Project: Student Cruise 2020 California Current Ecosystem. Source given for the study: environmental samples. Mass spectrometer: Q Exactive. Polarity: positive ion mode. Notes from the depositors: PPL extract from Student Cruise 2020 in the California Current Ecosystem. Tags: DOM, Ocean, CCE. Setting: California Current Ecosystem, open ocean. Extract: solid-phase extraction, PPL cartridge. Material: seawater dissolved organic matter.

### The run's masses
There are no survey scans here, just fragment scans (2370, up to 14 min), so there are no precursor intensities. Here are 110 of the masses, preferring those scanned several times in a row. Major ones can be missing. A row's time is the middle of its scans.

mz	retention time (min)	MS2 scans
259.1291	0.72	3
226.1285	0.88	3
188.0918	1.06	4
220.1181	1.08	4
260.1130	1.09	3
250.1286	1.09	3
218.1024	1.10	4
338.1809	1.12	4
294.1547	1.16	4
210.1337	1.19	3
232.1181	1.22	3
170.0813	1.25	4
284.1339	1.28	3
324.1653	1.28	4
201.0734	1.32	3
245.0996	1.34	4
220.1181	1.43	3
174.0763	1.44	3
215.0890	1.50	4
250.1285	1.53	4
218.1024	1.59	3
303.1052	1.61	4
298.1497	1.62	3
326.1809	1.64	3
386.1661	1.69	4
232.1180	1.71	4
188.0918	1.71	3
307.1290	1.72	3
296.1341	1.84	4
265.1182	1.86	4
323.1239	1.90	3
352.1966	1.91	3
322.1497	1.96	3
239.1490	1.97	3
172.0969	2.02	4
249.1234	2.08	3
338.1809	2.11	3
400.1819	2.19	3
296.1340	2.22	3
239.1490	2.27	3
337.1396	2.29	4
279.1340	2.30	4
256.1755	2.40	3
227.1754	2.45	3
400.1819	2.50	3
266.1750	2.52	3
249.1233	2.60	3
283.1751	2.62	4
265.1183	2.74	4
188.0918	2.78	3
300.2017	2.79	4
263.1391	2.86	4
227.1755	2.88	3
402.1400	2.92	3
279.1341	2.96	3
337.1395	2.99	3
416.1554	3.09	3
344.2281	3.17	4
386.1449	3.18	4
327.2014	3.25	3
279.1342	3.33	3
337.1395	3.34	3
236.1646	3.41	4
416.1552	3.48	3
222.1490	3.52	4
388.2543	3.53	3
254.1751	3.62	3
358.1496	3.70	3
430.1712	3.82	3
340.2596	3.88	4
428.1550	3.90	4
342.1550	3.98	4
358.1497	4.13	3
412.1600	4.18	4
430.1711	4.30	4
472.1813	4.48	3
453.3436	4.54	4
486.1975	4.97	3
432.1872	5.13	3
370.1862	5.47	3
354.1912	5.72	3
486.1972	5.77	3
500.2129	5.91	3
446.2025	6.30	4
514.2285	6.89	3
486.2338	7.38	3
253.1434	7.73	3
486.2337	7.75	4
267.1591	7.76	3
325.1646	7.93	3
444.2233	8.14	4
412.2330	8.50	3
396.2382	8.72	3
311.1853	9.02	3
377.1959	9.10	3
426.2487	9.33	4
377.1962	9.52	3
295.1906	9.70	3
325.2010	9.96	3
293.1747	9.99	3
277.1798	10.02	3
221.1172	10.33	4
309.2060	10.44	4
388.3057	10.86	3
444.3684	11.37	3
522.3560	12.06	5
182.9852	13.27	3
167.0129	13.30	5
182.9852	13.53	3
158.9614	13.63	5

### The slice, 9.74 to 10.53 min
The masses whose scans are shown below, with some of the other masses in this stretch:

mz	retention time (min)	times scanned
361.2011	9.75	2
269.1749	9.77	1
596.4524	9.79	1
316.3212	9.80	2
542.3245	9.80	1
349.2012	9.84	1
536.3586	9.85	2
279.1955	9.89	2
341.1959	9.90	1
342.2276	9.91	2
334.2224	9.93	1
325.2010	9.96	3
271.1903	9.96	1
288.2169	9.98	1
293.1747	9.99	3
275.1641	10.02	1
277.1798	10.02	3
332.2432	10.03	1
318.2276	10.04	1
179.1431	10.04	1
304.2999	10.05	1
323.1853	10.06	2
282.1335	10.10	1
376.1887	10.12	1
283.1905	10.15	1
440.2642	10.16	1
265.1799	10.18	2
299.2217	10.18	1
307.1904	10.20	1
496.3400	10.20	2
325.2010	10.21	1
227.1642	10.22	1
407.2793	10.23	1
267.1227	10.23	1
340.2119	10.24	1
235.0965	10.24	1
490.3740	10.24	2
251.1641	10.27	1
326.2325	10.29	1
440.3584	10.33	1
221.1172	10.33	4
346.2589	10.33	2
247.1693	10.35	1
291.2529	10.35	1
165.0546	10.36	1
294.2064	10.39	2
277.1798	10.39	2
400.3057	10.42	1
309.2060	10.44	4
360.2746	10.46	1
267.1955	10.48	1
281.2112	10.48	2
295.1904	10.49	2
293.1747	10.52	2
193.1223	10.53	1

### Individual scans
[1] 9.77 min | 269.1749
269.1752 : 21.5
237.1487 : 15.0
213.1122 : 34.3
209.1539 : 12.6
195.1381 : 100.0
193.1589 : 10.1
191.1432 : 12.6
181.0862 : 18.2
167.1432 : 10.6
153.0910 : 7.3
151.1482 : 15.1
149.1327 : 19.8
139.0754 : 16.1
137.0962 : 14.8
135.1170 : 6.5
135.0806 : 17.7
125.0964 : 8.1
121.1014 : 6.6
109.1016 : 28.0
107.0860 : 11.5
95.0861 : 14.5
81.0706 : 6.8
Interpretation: C15H25O4+; most likely C15H24O4 as [M+H]+. No structure assigned.
Assigned peaks: 269.1752: C15H25O4+ (precursor) | 237.1487: C14H21O3+ (CH4O lost) | 213.1122: C11H17O4+ (C4H8 lost) | 209.1539: C13H21O2+ (C2H4O2 lost) | 195.1381: C12H19O2+ (C3H6O2 lost) | 193.1589: C13H21O+ (C2H4O3 lost) | 191.1432: C13H19O+ (C2H6O3 lost) | 181.0862: C10H13O3+ (C5H12O lost) | 167.1432: C11H19O+ (C4H6O3 lost) | 153.0910: C9H13O2+ (C6H12O2 lost) | 151.1482: C11H19+ (C4H6O4 lost) | 149.1327: C11H17+ (C4H8O4 lost) | 139.0754: C8H11O2+ (C7H14O2 lost) | 137.0962: C9H13O+ (C6H12O3 lost) | 135.1170: C10H15+ (C5H10O4 lost) | 135.0806: C9H11O+ (C6H14O3 lost) | 125.0964: C8H13O+ (C7H12O3 lost) | 121.1014: C9H13+ (C6H12O4 lost) | 109.1016: C8H13+ (C7H12O4 lost) | 107.0860: C8H11+ (C7H14O4 lost) | 95.0861: C7H11+ (C8H14O4 lost) | 81.0706: C6H9+ (C9H16O4 lost)

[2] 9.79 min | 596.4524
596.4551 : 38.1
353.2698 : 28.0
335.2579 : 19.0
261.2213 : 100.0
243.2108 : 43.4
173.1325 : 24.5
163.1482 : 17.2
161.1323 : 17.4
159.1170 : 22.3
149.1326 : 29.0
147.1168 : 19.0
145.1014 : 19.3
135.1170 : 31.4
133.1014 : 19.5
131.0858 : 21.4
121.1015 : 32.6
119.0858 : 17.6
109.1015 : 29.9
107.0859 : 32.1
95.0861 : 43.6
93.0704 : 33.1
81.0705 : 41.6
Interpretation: Ion formula C34H62NO7+; adduct and structure open.
Assigned peaks: 596.4551: C34H62NO7+ (precursor) | 353.2698: C21H37O4+ | 261.2213: C18H29O+ | 243.2108: C18H27+ | 173.1325: C13H17+ | 163.1482: C12H19+ | 161.1323: C12H17+ | 159.1170: C12H15+ | 149.1326: C11H17+ | 147.1168: C11H15+ | 145.1014: C11H13+ | 135.1170: C10H15+ | 133.1014: C10H13+ | 131.0858: C10H11+ | 121.1015: C9H13+ | 119.0858: C9H11+ | 109.1015: C8H13+ | 107.0859: C8H11+ | 95.0861: C7H11+ | 93.0704: C7H9+ | 81.0705: C6H9+

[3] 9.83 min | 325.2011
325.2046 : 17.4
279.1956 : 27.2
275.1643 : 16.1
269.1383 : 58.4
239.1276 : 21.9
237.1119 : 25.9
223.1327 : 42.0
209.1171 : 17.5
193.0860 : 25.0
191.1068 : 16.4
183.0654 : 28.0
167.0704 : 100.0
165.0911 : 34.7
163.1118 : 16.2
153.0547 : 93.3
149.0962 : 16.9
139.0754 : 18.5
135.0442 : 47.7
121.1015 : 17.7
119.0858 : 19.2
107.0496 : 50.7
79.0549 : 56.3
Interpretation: C18H29O5+; most likely C18H28O5 as [M+H]+. No structure assigned.
Assigned peaks: 325.2046: C18H29O5+ (precursor) | 279.1956: C17H27O3+ (CH2O2 lost) | 275.1643: C17H23O3+ | 223.1327: C13H19O3+ (C5H10O2 lost) | 209.1171: C12H17O3+ (C6H12O2 lost) | 193.0860: C11H13O3+ (C7H16O2 lost) | 191.1068: C12H15O2+ (C6H14O3 lost) | 183.0654: C9H11O4+ (C9H18O lost) | 167.0704: C9H11O3+ (C9H18O2 lost) | 165.0911: C10H13O2+ (C8H16O3 lost) | 163.1118: C11H15O+ (C7H14O4 lost) | 153.0547: C8H9O3+ (C10H20O2 lost) | 149.0962: C10H13O+ (C8H16O4 lost) | 139.0754: C8H11O2+ (C10H18O3 lost) | 135.0442: C8H7O2+ (C10H22O3 lost) | 121.1015: C9H13+ | 119.0858: C9H11+ | 107.0496: C7H7O+ | 79.0549: C6H7+

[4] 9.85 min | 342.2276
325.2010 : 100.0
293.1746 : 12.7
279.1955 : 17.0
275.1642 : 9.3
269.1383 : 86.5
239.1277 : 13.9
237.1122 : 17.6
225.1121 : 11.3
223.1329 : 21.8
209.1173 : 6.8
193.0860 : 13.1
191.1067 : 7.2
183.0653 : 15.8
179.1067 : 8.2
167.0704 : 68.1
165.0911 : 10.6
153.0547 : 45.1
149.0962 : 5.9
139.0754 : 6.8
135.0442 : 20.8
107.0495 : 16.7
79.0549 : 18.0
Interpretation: Comes out with scan 3, and together they fit one molecule, C18H28O5, as [M+H]+ there and [M+NH4]+ here. So this ion is probably C18H32NO5+.
Assigned peaks: 279.1955: C17H27O3+ (CH5NO2 lost) | 275.1642: C17H23O3+ | 269.1383: C14H21O5+ (C4H11N lost) | 239.1277: C13H19O4+ (C5H13NO lost) | 225.1121: C12H17O4+ (C6H15NO lost) | 223.1329: C13H19O3+ (C5H13NO2 lost) | 209.1173: C12H17O3+ (C6H15NO2 lost) | 183.0653: C9H11O4+ (C9H21NO lost) | 179.1067: C11H15O2+ (C7H17NO3 lost) | 167.0704: C9H11O3+ (C9H21NO2 lost) | 165.0911: C10H13O2+ (C8H19NO3 lost) | 153.0547: C8H9O3+ (C10H23NO2 lost) | 149.0962: C10H13O+ (C8H19NO4 lost) | 139.0754: C8H11O2+ | 135.0442: C8H7O2+ | 107.0495: C7H7O+ | 79.0549: C6H7+

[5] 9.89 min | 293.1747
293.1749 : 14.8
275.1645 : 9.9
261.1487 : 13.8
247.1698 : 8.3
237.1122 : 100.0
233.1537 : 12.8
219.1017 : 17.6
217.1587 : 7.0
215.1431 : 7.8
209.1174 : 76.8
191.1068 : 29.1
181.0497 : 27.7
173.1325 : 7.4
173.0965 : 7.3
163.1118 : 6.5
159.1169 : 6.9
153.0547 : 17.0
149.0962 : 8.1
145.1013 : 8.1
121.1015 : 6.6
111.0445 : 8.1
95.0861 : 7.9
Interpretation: C17H25O4+; most likely C17H24O4 as [M+H]+. No structure assigned.
Assigned peaks: 293.1749: C17H25O4+ (precursor) | 275.1645: C17H23O3+ (H2O lost) | 261.1487: C16H21O3+ (CH4O lost) | 247.1698: C16H23O2+ (CH2O2 lost) | 237.1122: C13H17O4+ (C4H8 lost) | 233.1537: C15H21O2+ (C2H4O2 lost) | 219.1017: C13H15O3+ (C4H10O lost) | 217.1587: C15H21O+ (C2H4O3 lost) | 215.1431: C15H19O+ (C2H6O3 lost) | 209.1174: C12H17O3+ (C5H8O lost) | 191.1068: C12H15O2+ (C5H10O2 lost) | 181.0497: C9H9O4+ (C8H16 lost) | 173.1325: C13H17+ (C4H8O4 lost) | 173.0965: C12H13O+ (C5H12O3 lost) | 163.1118: C11H15O+ (C6H10O3 lost) | 159.1169: C12H15+ (C5H10O4 lost) | 153.0547: C8H9O3+ (C9H16O lost) | 149.0962: C10H13O+ (C7H12O3 lost) | 145.1013: C11H13+ (C6H12O4 lost) | 121.1015: C9H13+ (C8H12O4 lost) | 111.0445: C6H7O2+ (C11H18O2 lost) | 95.0861: C7H11+ (C10H14O4 lost)

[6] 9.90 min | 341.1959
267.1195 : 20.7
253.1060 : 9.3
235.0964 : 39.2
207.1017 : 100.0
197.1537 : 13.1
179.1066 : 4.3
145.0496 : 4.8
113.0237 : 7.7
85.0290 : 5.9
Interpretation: C18H29O6+; most likely C18H28O6 as [M+H]+. No structure assigned.
Assigned peaks: 207.1017: C12H15O3+ (C6H14O3 lost) | 197.1537: C12H21O2+ (C6H8O4 lost) | 179.1066: C11H15O2+ (C7H14O4 lost) | 145.0496: C6H9O4+ (C12H20O2 lost) | 113.0237: C5H5O3+ | 85.0290: C4H5O2+

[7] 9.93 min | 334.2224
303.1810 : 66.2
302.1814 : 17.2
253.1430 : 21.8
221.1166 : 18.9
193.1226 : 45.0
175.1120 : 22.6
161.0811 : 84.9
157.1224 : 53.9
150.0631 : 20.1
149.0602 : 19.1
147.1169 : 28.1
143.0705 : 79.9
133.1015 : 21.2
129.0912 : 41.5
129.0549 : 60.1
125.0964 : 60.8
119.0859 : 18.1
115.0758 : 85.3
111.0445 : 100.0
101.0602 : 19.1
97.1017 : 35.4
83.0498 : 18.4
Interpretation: C16H32NO6+; most likely C16H28O6 as [M+NH4]+. No structure assigned.
Assigned peaks: 303.1810: C15H27O6+ (CH5N lost) | 175.1120: C12H15O+ | 161.0811: C7H13O4+ (C9H19NO2 lost) | 157.1224: C9H17O2+ (C7H15NO4 lost) | 149.0602: C9H9O2+ | 147.1169: C11H15+ | 143.0705: C7H11O3+ (C9H21NO3 lost) | 133.1015: C10H13+ | 129.0912: C7H13O2+ | 129.0549: C6H9O3+ | 125.0964: C8H13O+ | 119.0859: C9H11+ | 115.0758: C6H11O2+ | 111.0445: C6H7O2+ | 101.0602: C5H9O2+ | 97.1017: C7H13+ | 83.0498: C5H7O+

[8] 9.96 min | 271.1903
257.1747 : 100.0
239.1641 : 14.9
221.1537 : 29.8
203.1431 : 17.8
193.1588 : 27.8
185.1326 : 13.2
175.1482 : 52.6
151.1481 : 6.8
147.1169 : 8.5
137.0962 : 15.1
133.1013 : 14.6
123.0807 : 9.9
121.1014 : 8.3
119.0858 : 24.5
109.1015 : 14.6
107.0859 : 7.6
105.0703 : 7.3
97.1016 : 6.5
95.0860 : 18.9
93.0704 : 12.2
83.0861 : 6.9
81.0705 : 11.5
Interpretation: Tentatively the lipid FA 14:2;O2 methyl ester (C15H26O4, [M+H]+).
Assigned peaks: 257.1747: C14H25O4+ (CH2 lost) | 239.1641: C14H23O3+ (CH4O lost) | 221.1537: C14H21O2+ | 203.1431: C14H19O+ | 193.1588: C13H21O+ (C2H6O3 lost) | 185.1326: C14H17+ | 175.1482: C13H19+ | 151.1481: C11H19+ (C4H8O4 lost) | 147.1169: C11H15+ | 137.0962: C9H13O+ (C6H14O3 lost) | 133.1013: C10H13+ | 123.0807: C8H11O+ (C7H16O3 lost) | 121.1014: C9H13+ (C6H14O4 lost) | 119.0858: C9H11+ | 109.1015: C8H13+ (C7H14O4 lost) | 107.0859: C8H11+ (C7H16O4 lost) | 105.0703: C8H9+ | 97.1016: C7H13+ (C8H14O4 lost) | 95.0860: C7H11+ (C8H16O4 lost) | 93.0704: C7H9+ (C8H18O4 lost) | 83.0861: C6H11+ (C9H16O4 lost) | 81.0705: C6H9+ (C9H18O4 lost)

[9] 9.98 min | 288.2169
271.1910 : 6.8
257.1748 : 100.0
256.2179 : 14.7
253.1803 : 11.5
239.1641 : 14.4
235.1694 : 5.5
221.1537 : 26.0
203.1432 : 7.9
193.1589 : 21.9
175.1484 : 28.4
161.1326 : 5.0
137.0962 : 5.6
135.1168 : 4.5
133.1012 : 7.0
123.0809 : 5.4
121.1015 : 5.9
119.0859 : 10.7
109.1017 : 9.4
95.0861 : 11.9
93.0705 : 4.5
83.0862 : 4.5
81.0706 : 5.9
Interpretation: Appears at about the same time as scan 8, and together they fit one molecule, C15H26O4, as [M+H]+ there and [M+NH4]+ here. That would make the ion C15H30NO4+.
Assigned peaks: 271.1910: C15H27O4+ (NH3 lost) | 257.1748: C14H25O4+ (CH5N lost) | 253.1803: C15H25O3+ (H2O + NH3 lost) | 239.1641: C14H23O3+ | 235.1694: C15H23O2+ (2 H2O + NH3 lost) | 221.1537: C14H21O2+ | 203.1432: C14H19O+ | 193.1589: C13H21O+ | 175.1484: C13H19+ | 161.1326: C12H17+ | 137.0962: C9H13O+ | 135.1168: C10H15+ | 133.1012: C10H13+ | 123.0809: C8H11O+ | 121.1015: C9H13+ | 119.0859: C9H11+ | 109.1017: C8H13+ (C7H17NO4 lost) | 95.0861: C7H11+ (C8H19NO4 lost) | 93.0705: C7H9+ | 83.0862: C6H11+ | 81.0706: C6H9+

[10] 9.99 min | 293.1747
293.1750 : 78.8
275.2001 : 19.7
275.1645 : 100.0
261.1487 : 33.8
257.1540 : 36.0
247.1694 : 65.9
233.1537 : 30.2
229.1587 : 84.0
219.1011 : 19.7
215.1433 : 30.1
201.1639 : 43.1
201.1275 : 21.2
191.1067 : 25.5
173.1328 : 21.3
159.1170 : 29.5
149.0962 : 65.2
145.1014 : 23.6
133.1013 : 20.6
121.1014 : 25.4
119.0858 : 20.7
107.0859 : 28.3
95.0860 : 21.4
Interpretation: C17H25O4+; most likely C17H24O4 as [M+H]+. No structure assigned.
Assigned peaks: 293.1750: C17H25O4+ (precursor) | 275.1645: C17H23O3+ (H2O lost) | 261.1487: C16H21O3+ (CH4O lost) | 257.1540: C17H21O2+ (2 H2O lost) | 247.1694: C16H23O2+ (CH2O2 lost) | 233.1537: C15H21O2+ (C2H4O2 lost) | 229.1587: C16H21O+ (CH2O2 + H2O lost) | 215.1433: C15H19O+ (C2H6O3 lost) | 201.1639: C15H21+ (C2H4O4 lost) | 201.1275: C14H17O+ (C3H8O3 lost) | 191.1067: C12H15O2+ (C5H10O2 lost) | 173.1328: C13H17+ (C4H8O4 lost) | 159.1170: C12H15+ (C5H10O4 lost) | 149.0962: C10H13O+ (C7H12O3 lost) | 145.1014: C11H13+ (C6H12O4 lost) | 133.1013: C10H13+ (C7H12O4 lost) | 121.1014: C9H13+ (C8H12O4 lost) | 119.0858: C9H11+ (C8H14O4 lost) | 107.0859: C8H11+ (C9H14O4 lost) | 95.0860: C7H11+ (C10H14O4 lost)

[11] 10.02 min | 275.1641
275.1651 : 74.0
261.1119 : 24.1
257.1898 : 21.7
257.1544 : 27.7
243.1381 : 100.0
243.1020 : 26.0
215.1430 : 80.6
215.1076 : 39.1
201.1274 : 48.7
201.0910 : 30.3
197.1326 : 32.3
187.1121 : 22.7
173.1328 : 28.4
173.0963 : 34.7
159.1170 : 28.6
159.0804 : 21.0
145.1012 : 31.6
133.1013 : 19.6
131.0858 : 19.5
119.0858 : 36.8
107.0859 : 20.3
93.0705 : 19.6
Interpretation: Elutes with scan 5, and together they fit one molecule, C17H24O4, as [M+H]+ there and [M+H-H2O]+ here. So this ion is probably C17H23O3+.
Assigned peaks: 275.1651: C17H23O3+ (precursor) | 257.1544: C17H21O2+ (H2O lost) | 243.1381: C16H19O2+ (CH4O lost) | 215.1430: C15H19O+ (C2H4O2 lost) | 215.1076: C14H15O2+ (C3H8O lost) | 201.1274: C14H17O+ (C3H6O2 lost) | 201.0910: C13H13O2+ (C4H10O lost) | 197.1326: C15H17+ (C2H6O3 lost) | 187.1121: C13H15O+ (C4H8O2 lost) | 173.1328: C13H17+ (C4H6O3 lost) | 173.0963: C12H13O+ (C5H10O2 lost) | 159.1170: C12H15+ (C5H8O3 lost) | 159.0804: C11H11O+ (C6H12O2 lost) | 145.1012: C11H13+ (C6H10O3 lost) | 133.1013: C10H13+ (C7H10O3 lost) | 131.0858: C10H11+ (C7H12O3 lost) | 119.0858: C9H11+ (C8H12O3 lost) | 107.0859: C8H11+ (C9H12O3 lost) | 93.0705: C7H9+ (C10H14O3 lost)

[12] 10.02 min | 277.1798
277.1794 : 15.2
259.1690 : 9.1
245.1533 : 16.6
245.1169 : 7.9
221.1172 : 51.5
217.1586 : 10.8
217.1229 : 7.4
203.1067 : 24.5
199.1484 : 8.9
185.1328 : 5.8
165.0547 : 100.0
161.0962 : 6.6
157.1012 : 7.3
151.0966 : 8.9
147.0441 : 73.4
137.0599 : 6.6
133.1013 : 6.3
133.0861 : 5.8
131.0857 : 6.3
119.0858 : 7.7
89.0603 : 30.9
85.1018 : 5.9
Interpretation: Tentatively 3,5-Di-tert-butyl-4-hydroxycinnamic acid, (E)-, CC(C)(C)c1cc(C=CC(=O)O)cc(C(C)(C)C)c1O or a related isomer (C17H24O3, [M+H]+).
Assigned peaks: 277.1794: C17H25O3+ (precursor) | 221.1172: C13H17O3+ (C4H8 lost) | 217.1586: C15H21O+ (C2H4O2 lost) | 217.1229: C14H17O2+ (C3H8O lost) | 203.1067: C13H15O2+ (C4H10O lost) | 199.1484: C15H19+ (C2H6O3 lost) | 185.1328: C14H17+ (C3H8O3 lost) | 165.0547: C9H9O3+ (C8H16 lost) | 161.0962: C11H13O+ (C6H12O2 lost) | 157.1012: C12H13+ (C5H12O3 lost) | 147.0441: C9H7O2+ (C8H18O lost) | 137.0599: C8H9O2+ (C9H16O lost) | 133.1013: C10H13+ (C7H12O3 lost) | 131.0857: C10H11+ (C7H14O3 lost) | 119.0858: C9H11+ (C8H14O3 lost) | 85.1018: C6H13+ (C11H12O3 lost)
Possible structures for C17H24O3 [M+H]+ (probability): 0.17 3,5-Di-tert-butyl-4-hydroxycinnamic acid, (E)-, CC(C)(C)c1cc(C=CC(=O)O)cc(C(C)(C)C)c1O | 0.83 none of these

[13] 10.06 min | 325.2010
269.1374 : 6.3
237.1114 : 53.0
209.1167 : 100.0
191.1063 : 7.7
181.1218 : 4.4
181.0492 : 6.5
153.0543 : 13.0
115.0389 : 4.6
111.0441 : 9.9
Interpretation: Ion formula C18H29O5+; adduct and structure open. This scan alone may not settle the call.

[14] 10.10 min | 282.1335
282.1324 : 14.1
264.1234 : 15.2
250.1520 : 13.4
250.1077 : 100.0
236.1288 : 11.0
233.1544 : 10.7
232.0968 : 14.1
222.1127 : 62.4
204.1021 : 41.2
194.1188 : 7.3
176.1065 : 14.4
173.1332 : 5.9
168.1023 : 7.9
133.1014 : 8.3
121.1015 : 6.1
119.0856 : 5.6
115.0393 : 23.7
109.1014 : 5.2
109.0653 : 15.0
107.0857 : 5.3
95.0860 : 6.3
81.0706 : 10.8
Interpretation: C14H20NO5+; most likely C14H19NO5 as [M+H]+. No structure assigned.
Assigned peaks: 282.1324: C14H20NO5+ (precursor) | 264.1234: C14H18NO4+ (H2O lost) | 250.1077: C13H16NO4+ (CH4O lost) | 236.1288: C13H18NO3+ (CH2O2 lost) | 232.0968: C13H14NO3+ | 222.1127: C12H16NO3+ (C2H4O2 lost) | 204.1021: C12H14NO2+ (C2H6O3 lost) | 194.1188: C11H16NO2+ (C3H4O3 lost) | 173.1332: C13H17+ (CH3NO5 lost) | 168.1023: C9H14NO2+ (C5H6O3 lost) | 133.1014: C10H13+ (C4H7NO5 lost) | 121.1015: C9H13+ (C5H7NO5 lost) | 119.0856: C9H11+ (C5H9NO5 lost) | 115.0393: C5H7O3+ (C9H13NO2 lost) | 109.1014: C8H13+ (C6H7NO5 lost) | 109.0653: C7H9O+ (C7H11NO4 lost) | 107.0857: C8H11+ (C6H9NO5 lost) | 95.0860: C7H11+ (C7H9NO5 lost) | 81.0706: C6H9+

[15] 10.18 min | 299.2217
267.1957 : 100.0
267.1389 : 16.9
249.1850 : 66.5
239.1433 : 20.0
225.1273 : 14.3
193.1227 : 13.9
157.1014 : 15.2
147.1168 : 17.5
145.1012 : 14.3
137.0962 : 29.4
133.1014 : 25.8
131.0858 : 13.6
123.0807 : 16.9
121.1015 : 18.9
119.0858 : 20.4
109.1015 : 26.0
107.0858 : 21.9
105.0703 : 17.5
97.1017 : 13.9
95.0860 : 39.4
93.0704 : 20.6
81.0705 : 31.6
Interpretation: Tentatively the lipid FA 16:2;O2 methyl ester (C17H30O4, [M+H]+).
Assigned peaks: 267.1957: C16H27O3+ (CH4O lost) | 249.1850: C16H25O2+ | 157.1014: C12H13+ | 147.1168: C11H15+ | 145.1012: C11H13+ | 137.0962: C9H13O+ (C8H18O3 lost) | 133.1014: C10H13+ | 131.0858: C10H11+ | 123.0807: C8H11O+ (C9H20O3 lost) | 121.1015: C9H13+ (C8H18O4 lost) | 119.0858: C9H11+ | 109.1015: C8H13+ (C9H18O4 lost) | 107.0858: C8H11+ (C9H20O4 lost) | 105.0703: C8H9+ | 97.1017: C7H13+ | 95.0860: C7H11+ | 93.0704: C7H9+ | 81.0705: C6H9+

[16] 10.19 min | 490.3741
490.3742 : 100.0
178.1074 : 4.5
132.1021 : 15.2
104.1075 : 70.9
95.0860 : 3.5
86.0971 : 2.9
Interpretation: Likely LDGCC 16:0, CCCCCCCCCCCCCCCC(=O)OCC(O)COC(OCC[N+](C)(C)C)C(=O)[O-] or a close isomer (C26H51NO7, [M+H]+).
Assigned peaks: 490.3742: C26H52NO7+ (precursor) | 178.1074: C7H16NO4+ | 132.1021: C6H14NO2+ | 104.1075: C5H14NO+ | 95.0860: C7H11+ | 86.0971: C5H12N+

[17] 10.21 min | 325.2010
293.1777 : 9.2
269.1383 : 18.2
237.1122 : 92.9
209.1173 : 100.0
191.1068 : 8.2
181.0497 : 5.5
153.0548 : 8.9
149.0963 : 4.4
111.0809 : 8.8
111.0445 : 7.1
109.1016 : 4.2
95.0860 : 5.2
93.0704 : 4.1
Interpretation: C18H29O5+; most likely C18H28O5 as [M+H]+. No structure assigned.
Assigned peaks: 237.1122: C13H17O4+ (C5H12O lost) | 209.1173: C12H17O3+ (C6H12O2 lost) | 191.1068: C12H15O2+ (C6H14O3 lost) | 181.0497: C9H9O4+ (C9H20O lost) | 153.0548: C8H9O3+ (C10H20O2 lost) | 149.0963: C10H13O+ (C8H16O4 lost) | 111.0809: C7H11O+ | 111.0445: C6H7O2+ | 109.1016: C8H13+ | 95.0860: C7H11+ | 93.0704: C7H9+

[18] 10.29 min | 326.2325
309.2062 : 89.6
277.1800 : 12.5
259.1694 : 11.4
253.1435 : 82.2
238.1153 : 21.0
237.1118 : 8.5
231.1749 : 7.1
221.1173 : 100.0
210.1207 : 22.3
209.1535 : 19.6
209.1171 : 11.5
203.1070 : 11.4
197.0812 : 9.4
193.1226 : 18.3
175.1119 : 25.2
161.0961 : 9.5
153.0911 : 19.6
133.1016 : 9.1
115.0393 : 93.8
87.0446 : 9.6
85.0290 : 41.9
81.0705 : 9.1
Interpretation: Best ion formula, uncertain: C18H32NO4+.
Assigned peaks: 309.2062: C18H29O4+ (NH3 lost) | 277.1800: C17H25O3+ | 259.1694: C17H23O2+ | 253.1435: C14H21O4+ (C4H11N lost) | 231.1749: C16H23O+ | 209.1535: C13H21O2+ (C5H11NO2 lost) | 209.1171: C12H17O3+ (C6H15NO lost) | 197.0812: C10H13O4+ (C8H19N lost) | 193.1226: C12H17O2+ (C6H15NO2 lost) | 175.1119: C12H15O+ | 161.0961: C11H13O+ | 153.0911: C9H13O2+ (C9H19NO2 lost) | 133.1016: C10H13+ (C8H19NO4 lost) | 115.0393: C5H7O3+ | 87.0446: C4H7O2+ | 85.0290: C4H5O2+ | 81.0705: C6H9+

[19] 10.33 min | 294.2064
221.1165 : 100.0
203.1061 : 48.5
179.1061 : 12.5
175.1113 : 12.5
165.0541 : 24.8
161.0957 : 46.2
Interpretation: Ion formula C17H28NO3+; adduct and structure open. This ion alone may not settle the call.

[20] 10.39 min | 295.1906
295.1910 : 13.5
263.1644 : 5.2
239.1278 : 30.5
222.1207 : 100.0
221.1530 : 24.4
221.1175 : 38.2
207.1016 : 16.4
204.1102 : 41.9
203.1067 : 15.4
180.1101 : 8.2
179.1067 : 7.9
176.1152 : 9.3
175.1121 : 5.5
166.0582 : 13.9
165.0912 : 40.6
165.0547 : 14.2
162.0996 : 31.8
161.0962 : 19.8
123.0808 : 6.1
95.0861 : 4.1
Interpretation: C17H27O4+; most likely C17H26O4 as [M+H]+. No structure assigned. Much of the strong signal is not assigned to this ion.

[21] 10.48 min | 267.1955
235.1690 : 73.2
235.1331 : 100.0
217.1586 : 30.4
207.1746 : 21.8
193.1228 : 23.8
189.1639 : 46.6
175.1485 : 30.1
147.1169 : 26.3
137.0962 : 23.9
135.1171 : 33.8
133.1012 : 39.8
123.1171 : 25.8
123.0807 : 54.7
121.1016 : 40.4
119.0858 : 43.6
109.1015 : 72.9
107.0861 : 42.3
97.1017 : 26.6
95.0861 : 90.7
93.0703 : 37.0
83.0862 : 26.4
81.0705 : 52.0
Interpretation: Ion formula C16H27O3+; adduct and structure open.
Assigned peaks: 217.1586: C15H21O+ | 207.1746: C14H23O+ (C2H4O2 lost) | 193.1228: C12H17O2+ (C4H10O lost) | 189.1639: C14H21+ (C2H6O3 lost) | 175.1485: C13H19+ (C3H8O3 lost) | 147.1169: C11H15+ (C5H12O3 lost) | 137.0962: C9H13O+ (C7H14O2 lost) | 135.1171: C10H15+ (C6H12O3 lost) | 133.1012: C10H13+ (C6H14O3 lost) | 123.1171: C9H15+ (C7H12O3 lost) | 123.0807: C8H11O+ (C8H16O2 lost) | 121.1016: C9H13+ (C7H14O3 lost) | 119.0858: C9H11+ (C7H16O3 lost) | 109.1015: C8H13+ (C8H14O3 lost) | 107.0861: C8H11+ (C8H16O3 lost) | 97.1017: C7H13+ (C9H14O3 lost) | 95.0861: C7H11+ (C9H16O3 lost) | 93.0703: C7H9+ (C9H18O3 lost) | 83.0862: C6H11+ (C10H16O3 lost) | 81.0705: C6H9+ (C10H18O3 lost)

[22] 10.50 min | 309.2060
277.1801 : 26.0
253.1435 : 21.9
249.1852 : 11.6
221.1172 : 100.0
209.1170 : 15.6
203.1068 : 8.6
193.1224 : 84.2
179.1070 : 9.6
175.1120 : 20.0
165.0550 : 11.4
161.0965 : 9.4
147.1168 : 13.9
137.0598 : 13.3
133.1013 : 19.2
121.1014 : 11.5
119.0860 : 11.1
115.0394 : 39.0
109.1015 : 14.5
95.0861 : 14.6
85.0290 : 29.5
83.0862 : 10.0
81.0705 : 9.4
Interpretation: C18H29O4+; most likely C18H28O4 as [M+H]+. No structure assigned.
Assigned peaks: 277.1801: C17H25O3+ (CH4O lost) | 253.1435: C14H21O4+ (C4H8 lost) | 249.1852: C16H25O2+ (C2H4O2 lost) | 221.1172: C13H17O3+ (C5H12O lost) | 193.1224: C12H17O2+ (C6H12O2 lost) | 179.1070: C11H15O2+ (C7H14O2 lost) | 175.1120: C12H15O+ (C6H14O3 lost) | 165.0550: C9H9O3+ (C9H20O lost) | 161.0965: C11H13O+ (C7H16O3 lost) | 147.1168: C11H15+ (C7H14O4 lost) | 137.0598: C8H9O2+ (C10H20O2 lost) | 133.1013: C10H13+ (C8H16O4 lost) | 121.1014: C9H13+ (C9H16O4 lost) | 119.0860: C9H11+ (C9H18O4 lost) | 115.0394: C5H7O3+ (C13H22O lost) | 109.1015: C8H13+ | 95.0861: C7H11+ | 85.0290: C4H5O2+ | 83.0862: C6H11+ | 81.0705: C6H9+

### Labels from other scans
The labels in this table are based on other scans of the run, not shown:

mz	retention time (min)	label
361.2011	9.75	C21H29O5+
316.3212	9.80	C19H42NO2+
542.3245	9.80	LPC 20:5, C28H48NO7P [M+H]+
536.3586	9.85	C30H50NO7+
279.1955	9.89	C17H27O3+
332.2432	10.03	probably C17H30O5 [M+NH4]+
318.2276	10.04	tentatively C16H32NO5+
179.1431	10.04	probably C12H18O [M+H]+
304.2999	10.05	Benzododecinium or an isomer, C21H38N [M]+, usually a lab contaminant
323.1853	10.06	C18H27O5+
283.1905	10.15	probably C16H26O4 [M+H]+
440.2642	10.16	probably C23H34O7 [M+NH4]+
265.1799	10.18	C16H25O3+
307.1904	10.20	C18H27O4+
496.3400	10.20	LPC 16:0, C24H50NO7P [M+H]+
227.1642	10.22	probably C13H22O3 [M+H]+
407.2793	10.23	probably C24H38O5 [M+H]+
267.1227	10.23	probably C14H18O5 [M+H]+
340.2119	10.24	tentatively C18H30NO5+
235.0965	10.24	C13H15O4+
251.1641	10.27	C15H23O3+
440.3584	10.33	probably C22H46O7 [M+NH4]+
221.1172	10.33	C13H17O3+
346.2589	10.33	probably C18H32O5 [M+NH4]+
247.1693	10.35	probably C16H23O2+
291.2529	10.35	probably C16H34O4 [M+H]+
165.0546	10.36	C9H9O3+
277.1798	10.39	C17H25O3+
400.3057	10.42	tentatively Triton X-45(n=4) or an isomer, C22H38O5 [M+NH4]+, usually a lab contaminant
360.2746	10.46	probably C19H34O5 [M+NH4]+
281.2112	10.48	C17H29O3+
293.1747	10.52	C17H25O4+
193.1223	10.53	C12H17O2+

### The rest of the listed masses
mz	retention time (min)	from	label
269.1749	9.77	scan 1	probably C15H24O4 [M+H]+
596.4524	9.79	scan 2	C34H62NO7+
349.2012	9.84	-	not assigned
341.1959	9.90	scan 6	probably C18H28O6 [M+H]+
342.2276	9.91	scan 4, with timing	probably [M+NH4]+ of the molecule that gives 325.2010 (C18H28O5)
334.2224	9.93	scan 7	probably C16H28O6 [M+NH4]+
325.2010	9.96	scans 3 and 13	probably C18H28O5 [M+H]+
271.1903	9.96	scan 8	tentatively FA 14:2;O2 methyl ester, C15H26O4 [M+H]+
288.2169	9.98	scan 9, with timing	probably [M+NH4]+ of the molecule that gives 271.1903 (tentatively FA 14:2;O2 methyl ester)
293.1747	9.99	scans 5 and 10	probably C17H24O4 [M+H]+
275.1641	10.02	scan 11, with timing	probably [M+H-H2O]+ of the molecule that gives 293.1747 (C17H24O4)
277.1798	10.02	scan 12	tentatively 3,5-Di-tert-butyl-4-hydroxycinnamic acid, (E)- or an isomer, C17H24O3 [M+H]+, usually a lab contaminant
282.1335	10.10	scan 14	probably C14H19NO5 [M+H]+
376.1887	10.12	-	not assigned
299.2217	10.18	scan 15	tentatively FA 16:2;O2 methyl ester, C17H30O4 [M+H]+
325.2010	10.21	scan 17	probably C18H28O5 [M+H]+
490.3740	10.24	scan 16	likely LDGCC 16:0 or an isomer, C26H51NO7 [M+H]+
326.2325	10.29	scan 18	tentatively C18H32NO4+
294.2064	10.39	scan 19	probably C17H28NO3+
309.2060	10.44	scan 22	probably C18H28O4 [M+H]+
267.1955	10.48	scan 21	C16H27O3+
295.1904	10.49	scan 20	probably C17H26O4 [M+H]+ (the spectrum may be mixed)

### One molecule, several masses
- At 9.96 min, 2 masses probably come from one molecule, C18H28O5: 325.2010 [M+H]+ and 342.2276 [M+NH4]+.
- At 9.96 min, 2 masses probably come from one molecule, tentatively FA 14:2;O2 methyl ester (C15H26O4): 271.1903 [M+H]+ and 288.2169 [M+NH4]+.
- At 9.99 min, 2 masses probably come from one molecule, C17H24O4: 293.1747 [M+H]+ and 275.1641 [M+H-H2O]+.